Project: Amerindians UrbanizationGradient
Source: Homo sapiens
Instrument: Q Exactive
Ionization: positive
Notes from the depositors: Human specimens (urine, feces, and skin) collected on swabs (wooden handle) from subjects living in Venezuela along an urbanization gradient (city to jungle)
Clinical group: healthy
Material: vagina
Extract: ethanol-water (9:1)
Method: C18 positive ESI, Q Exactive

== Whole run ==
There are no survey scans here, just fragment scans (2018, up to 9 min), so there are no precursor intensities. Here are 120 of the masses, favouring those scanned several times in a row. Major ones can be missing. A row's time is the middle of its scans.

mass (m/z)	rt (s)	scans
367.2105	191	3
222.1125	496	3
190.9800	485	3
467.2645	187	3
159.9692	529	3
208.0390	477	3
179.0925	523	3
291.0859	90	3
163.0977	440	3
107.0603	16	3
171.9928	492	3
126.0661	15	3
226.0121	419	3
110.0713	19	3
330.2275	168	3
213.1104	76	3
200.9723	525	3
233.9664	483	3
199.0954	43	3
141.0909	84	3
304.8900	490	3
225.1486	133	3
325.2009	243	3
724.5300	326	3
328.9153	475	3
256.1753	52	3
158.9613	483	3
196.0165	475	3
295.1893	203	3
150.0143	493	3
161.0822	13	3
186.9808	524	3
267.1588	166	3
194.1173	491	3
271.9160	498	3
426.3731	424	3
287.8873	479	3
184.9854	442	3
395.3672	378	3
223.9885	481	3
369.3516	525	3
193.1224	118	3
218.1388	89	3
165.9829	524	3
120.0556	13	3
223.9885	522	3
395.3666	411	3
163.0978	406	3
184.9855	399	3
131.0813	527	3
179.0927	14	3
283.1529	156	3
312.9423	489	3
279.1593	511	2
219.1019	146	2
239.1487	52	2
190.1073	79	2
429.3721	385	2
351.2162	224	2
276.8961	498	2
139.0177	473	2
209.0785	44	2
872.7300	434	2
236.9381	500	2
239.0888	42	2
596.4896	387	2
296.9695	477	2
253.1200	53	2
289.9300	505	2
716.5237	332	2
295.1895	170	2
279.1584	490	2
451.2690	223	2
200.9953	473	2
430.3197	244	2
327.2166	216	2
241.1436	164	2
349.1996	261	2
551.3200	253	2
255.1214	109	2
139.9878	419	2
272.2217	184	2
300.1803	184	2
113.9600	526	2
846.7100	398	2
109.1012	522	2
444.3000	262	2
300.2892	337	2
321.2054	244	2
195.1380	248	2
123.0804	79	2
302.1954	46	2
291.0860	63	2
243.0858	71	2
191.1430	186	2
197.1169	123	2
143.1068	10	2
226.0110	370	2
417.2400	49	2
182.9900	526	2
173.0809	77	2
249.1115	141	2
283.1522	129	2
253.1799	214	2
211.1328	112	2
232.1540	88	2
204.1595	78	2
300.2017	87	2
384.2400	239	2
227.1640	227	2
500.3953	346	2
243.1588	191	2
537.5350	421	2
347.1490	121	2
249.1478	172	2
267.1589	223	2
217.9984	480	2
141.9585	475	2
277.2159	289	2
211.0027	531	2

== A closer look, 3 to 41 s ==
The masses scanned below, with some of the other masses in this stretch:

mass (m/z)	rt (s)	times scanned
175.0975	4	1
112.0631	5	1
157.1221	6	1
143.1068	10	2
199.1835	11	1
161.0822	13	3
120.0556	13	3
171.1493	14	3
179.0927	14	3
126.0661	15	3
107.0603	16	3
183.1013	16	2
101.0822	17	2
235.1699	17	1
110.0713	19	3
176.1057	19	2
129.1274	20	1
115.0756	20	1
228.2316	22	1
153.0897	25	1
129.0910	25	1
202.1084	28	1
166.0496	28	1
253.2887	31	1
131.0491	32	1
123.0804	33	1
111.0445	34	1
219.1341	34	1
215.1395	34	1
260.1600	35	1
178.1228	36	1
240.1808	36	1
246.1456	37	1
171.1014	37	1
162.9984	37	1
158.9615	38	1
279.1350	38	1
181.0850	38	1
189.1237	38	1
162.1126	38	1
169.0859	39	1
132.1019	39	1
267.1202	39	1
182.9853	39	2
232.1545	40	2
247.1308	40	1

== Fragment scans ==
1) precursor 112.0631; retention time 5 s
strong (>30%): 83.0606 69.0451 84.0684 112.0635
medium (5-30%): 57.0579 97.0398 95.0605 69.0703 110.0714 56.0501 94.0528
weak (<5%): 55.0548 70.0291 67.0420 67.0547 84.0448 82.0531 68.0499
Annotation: Neutral losses: CO to 84.0684. Fragments with one fitting formula: 97.0398 C4H5N2O+, 95.0605 C5H7N2+, 83.0606 C4H7N2+, 69.0451 C3H5N2+, 56.0501 C3H6N+. No confident formula. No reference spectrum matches.

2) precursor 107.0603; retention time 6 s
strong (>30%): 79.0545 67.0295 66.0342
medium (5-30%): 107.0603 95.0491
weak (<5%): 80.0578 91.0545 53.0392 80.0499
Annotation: The ion is C6H7N2+.
Fragment ions:
- 66.0342 C4H4N+ loss of C2H3N
- 67.0295 C3H3N2+ loss of C3H4
- 107.0603 precursor

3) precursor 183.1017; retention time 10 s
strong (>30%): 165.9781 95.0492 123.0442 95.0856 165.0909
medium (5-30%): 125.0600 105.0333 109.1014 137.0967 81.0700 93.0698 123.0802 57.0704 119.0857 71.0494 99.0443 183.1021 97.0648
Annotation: Likely formula C10H14O3 ([M+H]+, ion C10H15O3+).
Fragment ions:
- 57.0704 C4H9+
- 71.0494 C4H7O+
- 81.0700 C6H9+
- 93.0698 C7H9+ loss of C3H6O3
- 95.0492 C6H7O+ loss of C4H8O2
- 95.0856 C7H11+ loss of C3H4O3
- 97.0648 C6H9O+ loss of C4H6O2
- 99.0443 C5H7O2+ loss of C5H8O
- 105.0333 C7H5O+
- 109.1014 C8H13+ loss of C2H2O3
- 119.0857 C9H11+ loss of CH2O2 + H2O
- 123.0442 C7H7O2+ loss of C3H8O
- 125.0600 C7H9O2+ loss of C3H6O
- 137.0967 C9H13O+ loss of CH2O2
- 165.0909 C10H13O2+ loss of H2O
- 183.1021 precursor

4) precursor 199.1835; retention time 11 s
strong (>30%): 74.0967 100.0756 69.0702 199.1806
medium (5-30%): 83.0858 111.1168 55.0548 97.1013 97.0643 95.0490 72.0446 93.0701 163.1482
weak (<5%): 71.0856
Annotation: No confident formula. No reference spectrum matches.

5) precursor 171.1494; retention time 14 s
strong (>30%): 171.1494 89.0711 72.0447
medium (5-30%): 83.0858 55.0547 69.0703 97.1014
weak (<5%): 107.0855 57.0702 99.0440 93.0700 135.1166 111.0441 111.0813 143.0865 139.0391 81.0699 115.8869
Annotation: Likely formula C9H18N2O ([M+H]+, ion C9H19N2O+).
Fragment ions:
- 55.0547 C4H7+
- 57.0702 C4H9+
- 69.0703 C5H9+
- 72.0447 C3H6NO+ loss of C6H13N
- 83.0858 C6H11+ loss of C3H8N2O
- 89.0711 C3H9N2O+ loss of C6H10
- 93.0700 C7H9+
- 97.1014 C7H13+ loss of C2H6N2O
- 107.0855 C8H11+
- 171.1494 precursor
Ranked candidates for C9H18N2O [M+H]+:
- 3-Cyclohexyl-1,1-dimethylurea, CN(C)C(=O)NC1CCCCC1 0.31
- other 0.69

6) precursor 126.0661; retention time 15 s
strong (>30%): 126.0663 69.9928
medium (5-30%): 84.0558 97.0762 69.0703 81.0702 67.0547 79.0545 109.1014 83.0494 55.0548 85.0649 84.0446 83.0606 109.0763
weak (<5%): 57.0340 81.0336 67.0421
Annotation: The ion is C5H8N3O+. A better scan would help confirm this.

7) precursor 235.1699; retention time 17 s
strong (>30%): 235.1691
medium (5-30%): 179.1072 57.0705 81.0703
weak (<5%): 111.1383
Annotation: Likely formula C15H22O2 ([M+H]+, ion C15H23O2+).
Fragment ions:
- 57.0705 C4H9+
- 81.0703 C6H9+
- 179.1072 C11H15O2+ loss of C4H8
- 235.1691 precursor
Ranked candidates for C15H22O2 [M+H]+:
- 3,5-Ditert-butyl-4-hydroxybenzaldehyde, CC(C)(C)c1cc(C=O)cc(C(C)(C)C)c1O 0.34
- 1-(3-ethyl-4-methoxyphenyl)-3,3-dimethylbutan-1-one, CCc1cc(C(=O)CC(C)(C)C)ccc1OC 0.12
- 3,5-Di-tert-butylsalicylaldehyde, CC(C)(C)c1cc(C=O)c(O)c(C(C)(C)C)c1 0.06
- other 0.48

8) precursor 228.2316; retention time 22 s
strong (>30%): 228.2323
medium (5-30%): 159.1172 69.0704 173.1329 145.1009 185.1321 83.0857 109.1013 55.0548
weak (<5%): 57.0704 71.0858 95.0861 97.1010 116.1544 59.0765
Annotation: The ion is C14H30NO+.
Fragment ions:
- 55.0548 C4H7+
- 57.0704 C4H9+
- 69.0704 C5H9+
- 71.0858 C5H11+
- 83.0857 C6H11+
- 95.0861 C7H11+
- 97.1010 C7H13+
- 109.1013 C8H13+
- 228.2323 precursor

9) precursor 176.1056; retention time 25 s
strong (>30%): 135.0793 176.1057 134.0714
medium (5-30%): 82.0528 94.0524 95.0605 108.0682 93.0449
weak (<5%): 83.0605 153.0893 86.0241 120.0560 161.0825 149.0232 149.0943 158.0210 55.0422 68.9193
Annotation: Tentative composition C9H15NNaO+. Another ion of the same compound would help confirm this.

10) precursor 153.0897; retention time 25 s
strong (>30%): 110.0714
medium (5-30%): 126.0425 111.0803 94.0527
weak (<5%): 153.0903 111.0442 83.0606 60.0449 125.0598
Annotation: Likely formula C9H12O2 ([M+H]+, ion C9H13O2+).

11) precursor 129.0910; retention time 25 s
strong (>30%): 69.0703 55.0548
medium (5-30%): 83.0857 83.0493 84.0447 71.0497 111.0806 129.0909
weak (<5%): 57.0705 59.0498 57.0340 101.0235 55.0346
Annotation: Likely formula C7H12O2 ([M+H]+, ion C7H13O2+).
Fragment ions:
- 55.0548 C4H7+ loss of C3H6O2
- 57.0705 C4H9+ loss of C3H4O2
- 69.0703 C5H9+ loss of C2H4O2
- 71.0497 C4H7O+ loss of C3H6O
- 83.0493 C5H7O+ loss of C2H6O
- 83.0857 C6H11+ loss of CH2O2
- 111.0806 C7H11O+ loss of H2O
- 129.0909 precursor

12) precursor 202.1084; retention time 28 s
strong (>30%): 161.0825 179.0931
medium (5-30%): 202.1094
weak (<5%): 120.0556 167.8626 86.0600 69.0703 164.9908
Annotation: The ion is C10H12N5+. A better scan would help confirm this.
Fragment ions:
- 161.0825 C8H9N4+ loss of C2H3N
- 202.1094 precursor

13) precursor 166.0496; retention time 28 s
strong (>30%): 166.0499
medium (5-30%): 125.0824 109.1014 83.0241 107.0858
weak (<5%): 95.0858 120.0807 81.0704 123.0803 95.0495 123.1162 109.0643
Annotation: Tentative composition C8H8NO3+. Another ion of the same compound would help confirm this.

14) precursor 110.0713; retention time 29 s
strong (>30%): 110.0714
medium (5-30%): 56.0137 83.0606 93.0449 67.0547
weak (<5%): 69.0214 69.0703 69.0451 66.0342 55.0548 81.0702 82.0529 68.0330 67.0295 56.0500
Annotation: Likely formula C5H7N3 ([M+H]+, ion C5H8N3+).

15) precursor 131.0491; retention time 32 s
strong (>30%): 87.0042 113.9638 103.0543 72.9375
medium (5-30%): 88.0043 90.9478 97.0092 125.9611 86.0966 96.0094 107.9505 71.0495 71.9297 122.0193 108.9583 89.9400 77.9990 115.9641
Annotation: Neutral losses: CO to 103.0543. Fragments with one fitting formula: 103.0543 C8H7+. No confident formula. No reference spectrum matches.

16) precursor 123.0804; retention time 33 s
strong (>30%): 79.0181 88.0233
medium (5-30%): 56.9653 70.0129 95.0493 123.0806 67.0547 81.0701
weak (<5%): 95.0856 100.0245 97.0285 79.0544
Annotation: Likely formula C8H10O ([M+H]+, ion C8H11O+).

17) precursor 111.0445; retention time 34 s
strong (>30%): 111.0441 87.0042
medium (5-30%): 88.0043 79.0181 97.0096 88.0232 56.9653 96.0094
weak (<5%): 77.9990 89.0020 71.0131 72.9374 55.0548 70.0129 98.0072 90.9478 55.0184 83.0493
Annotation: The ion is C6H7O2+. A better scan would help confirm this.

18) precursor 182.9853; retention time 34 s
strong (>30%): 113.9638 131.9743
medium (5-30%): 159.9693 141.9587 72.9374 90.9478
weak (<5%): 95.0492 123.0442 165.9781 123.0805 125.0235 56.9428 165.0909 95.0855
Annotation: Reads as inorganic or metal-containing ion.

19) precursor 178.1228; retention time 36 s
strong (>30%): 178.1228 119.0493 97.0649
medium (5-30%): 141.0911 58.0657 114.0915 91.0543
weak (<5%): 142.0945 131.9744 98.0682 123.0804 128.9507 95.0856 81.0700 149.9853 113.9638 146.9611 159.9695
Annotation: Tentatively trimethyl(phenacyl)azanium, C[N+](C)(C)CC(=O)c1ccccc1 (C11H16NO, [M]+).
Fragment ions:
- 58.0657 C3H8N+
- 81.0700 C6H9+ loss of C5H7NO
- 91.0543 C7H7+ loss of C4H9NO
- 95.0856 C7H11+ loss of C4H5NO
- 97.0649 C6H9O+ loss of C5H7N
- 114.0915 C6H12NO+ loss of C5H4
- 119.0493 C8H7O+ loss of C3H9N
- 178.1228 precursor
Ranked candidates for C11H16NO [M]+:
- trimethyl(phenacyl)azanium, C[N+](C)(C)CC(=O)c1ccccc1 0.68
- other 0.32

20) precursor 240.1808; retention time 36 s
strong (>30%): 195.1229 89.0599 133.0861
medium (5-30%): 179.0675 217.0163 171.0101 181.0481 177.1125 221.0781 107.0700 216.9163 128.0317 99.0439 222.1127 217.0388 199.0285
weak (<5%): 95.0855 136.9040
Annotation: Tentatively 3,6,9,12-Tetraoxatetradecan-1-ol, CCOCCOCCOCCOCCO (C10H22O5, [M+NH4]+). Likely class: Organooxygen compounds.
Fragment ions:
- 89.0599 C4H9O2+
- 99.0439 C5H7O2+
- 107.0700 C4H11O3+
- 177.1125 C8H17O4+
- 195.1229 C8H19O5+ loss of C2H7N
Ranked candidates for C10H22O5 [M+NH4]+:
- 3,6,9,12-Tetraoxatetradecan-1-ol, CCOCCOCCOCCOCCO 0.69
- other 0.31

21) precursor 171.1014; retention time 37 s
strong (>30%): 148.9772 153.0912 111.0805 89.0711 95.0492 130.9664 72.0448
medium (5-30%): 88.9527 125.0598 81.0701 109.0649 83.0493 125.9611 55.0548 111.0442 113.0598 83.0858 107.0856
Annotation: Likely formula C9H14O3 ([M+H]+, ion C9H15O3+).
Fragment ions:
- 55.0548 C4H7+
- 81.0701 C6H9+ loss of C3H6O3
- 83.0493 C5H7O+ loss of C4H8O2
- 83.0858 C6H11+ loss of C3H4O3
- 95.0492 C6H7O+ loss of C3H8O2
- 107.0856 C8H11+ loss of CH2O2 + H2O
- 109.0649 C7H9O+ loss of C2H6O2
- 111.0442 C6H7O2+ loss of C3H8O
- 111.0805 C7H11O+ loss of C2H4O2
- 113.0598 C6H9O2+ loss of C3H6O
- 125.0598 C7H9O2+ loss of C2H6O
- 153.0912 C9H13O2+ loss of H2O

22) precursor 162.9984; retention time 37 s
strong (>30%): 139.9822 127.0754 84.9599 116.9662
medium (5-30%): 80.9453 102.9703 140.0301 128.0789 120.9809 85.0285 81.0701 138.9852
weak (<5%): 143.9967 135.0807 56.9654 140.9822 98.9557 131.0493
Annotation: Reads as inorganic or metal-containing ion. A better scan would help confirm this.

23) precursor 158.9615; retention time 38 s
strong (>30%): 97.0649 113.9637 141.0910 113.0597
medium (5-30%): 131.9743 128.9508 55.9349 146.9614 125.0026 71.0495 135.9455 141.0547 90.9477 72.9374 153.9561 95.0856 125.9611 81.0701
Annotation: Reads as salt cluster ion. A better scan would help confirm this.

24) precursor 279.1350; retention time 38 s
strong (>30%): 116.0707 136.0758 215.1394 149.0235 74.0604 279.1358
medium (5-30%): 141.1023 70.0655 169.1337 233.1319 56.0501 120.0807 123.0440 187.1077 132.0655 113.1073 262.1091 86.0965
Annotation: Likely formula C14H18N2O4 ([M+H]+, ion C14H19N2O4+).
Fragment ions:
- 56.0501 C3H6N+
- 70.0655 C4H8N+
- 74.0604 C3H8NO+
- 86.0965 C5H12N+
- 113.1073 C6H13N2+
- 116.0707 C5H10NO2+
- 120.0807 C8H10N+
- 123.0440 C7H7O2+
- 132.0655 C5H10NO3+
- 136.0758 C8H10NO+
- 141.1023 C7H13N2O+
- 149.0235 C8H5O3+
- 187.1077 C8H15N2O3+ loss of C6H4O
- 262.1091 C14H16NO4+ loss of NH3
- 279.1358 precursor

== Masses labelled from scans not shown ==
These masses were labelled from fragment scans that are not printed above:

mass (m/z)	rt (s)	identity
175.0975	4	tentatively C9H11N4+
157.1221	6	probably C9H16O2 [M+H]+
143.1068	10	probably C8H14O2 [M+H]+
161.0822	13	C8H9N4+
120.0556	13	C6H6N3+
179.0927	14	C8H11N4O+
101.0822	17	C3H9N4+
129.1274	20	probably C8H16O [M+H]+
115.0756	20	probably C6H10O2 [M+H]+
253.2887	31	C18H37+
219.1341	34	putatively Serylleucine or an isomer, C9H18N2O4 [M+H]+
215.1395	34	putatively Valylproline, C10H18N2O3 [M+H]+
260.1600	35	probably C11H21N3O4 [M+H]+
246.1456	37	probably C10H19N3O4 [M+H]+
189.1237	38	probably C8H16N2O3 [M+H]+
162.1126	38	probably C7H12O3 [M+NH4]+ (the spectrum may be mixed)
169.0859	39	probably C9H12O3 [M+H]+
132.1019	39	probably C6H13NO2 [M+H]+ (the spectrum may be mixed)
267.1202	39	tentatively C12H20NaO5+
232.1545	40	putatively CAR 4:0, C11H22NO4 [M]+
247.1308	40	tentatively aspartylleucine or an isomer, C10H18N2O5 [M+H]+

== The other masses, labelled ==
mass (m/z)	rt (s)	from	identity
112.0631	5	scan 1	not assigned
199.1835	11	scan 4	not assigned
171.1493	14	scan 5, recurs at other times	probably C9H18N2O [M+H]+ (perhaps background, or a peak's tail)
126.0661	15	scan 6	probably C5H8N3O+
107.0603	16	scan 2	C6H7N2+
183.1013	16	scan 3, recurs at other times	probably C10H14O3 [M+H]+ (perhaps background, or a peak's tail)
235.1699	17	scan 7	probably C15H22O2 [M+H]+
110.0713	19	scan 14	probably C5H7N3 [M+H]+
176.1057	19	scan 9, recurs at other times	tentatively C9H15NNaO+ (perhaps background, or a peak's tail)
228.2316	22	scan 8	C14H30NO+
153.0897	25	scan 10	probably C9H12O2 [M+H]+
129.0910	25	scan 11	probably C7H12O2 [M+H]+
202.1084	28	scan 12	probably C10H12N5+
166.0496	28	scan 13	tentatively C8H8NO3+
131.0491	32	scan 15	not assigned
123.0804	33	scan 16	probably C8H10O [M+H]+
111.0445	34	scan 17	probably C6H7O2+
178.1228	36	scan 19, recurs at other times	tentatively trimethyl(phenacyl)azanium, C11H16NO [M]+ (perhaps background, or a peak's tail)
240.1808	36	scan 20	tentatively 3,6,9,12-Tetraoxatetradecan-1-ol, C10H22O5 [M+NH4]+, usually a lab contaminant
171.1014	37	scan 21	probably C9H14O3 [M+H]+
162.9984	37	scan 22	probably an inorganic or metal-containing ion
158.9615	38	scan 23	probably a salt cluster ion
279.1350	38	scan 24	probably C14H18N2O4 [M+H]+
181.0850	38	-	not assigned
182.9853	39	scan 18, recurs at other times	probably an inorganic or metal-containing ion (perhaps background, or a peak's tail)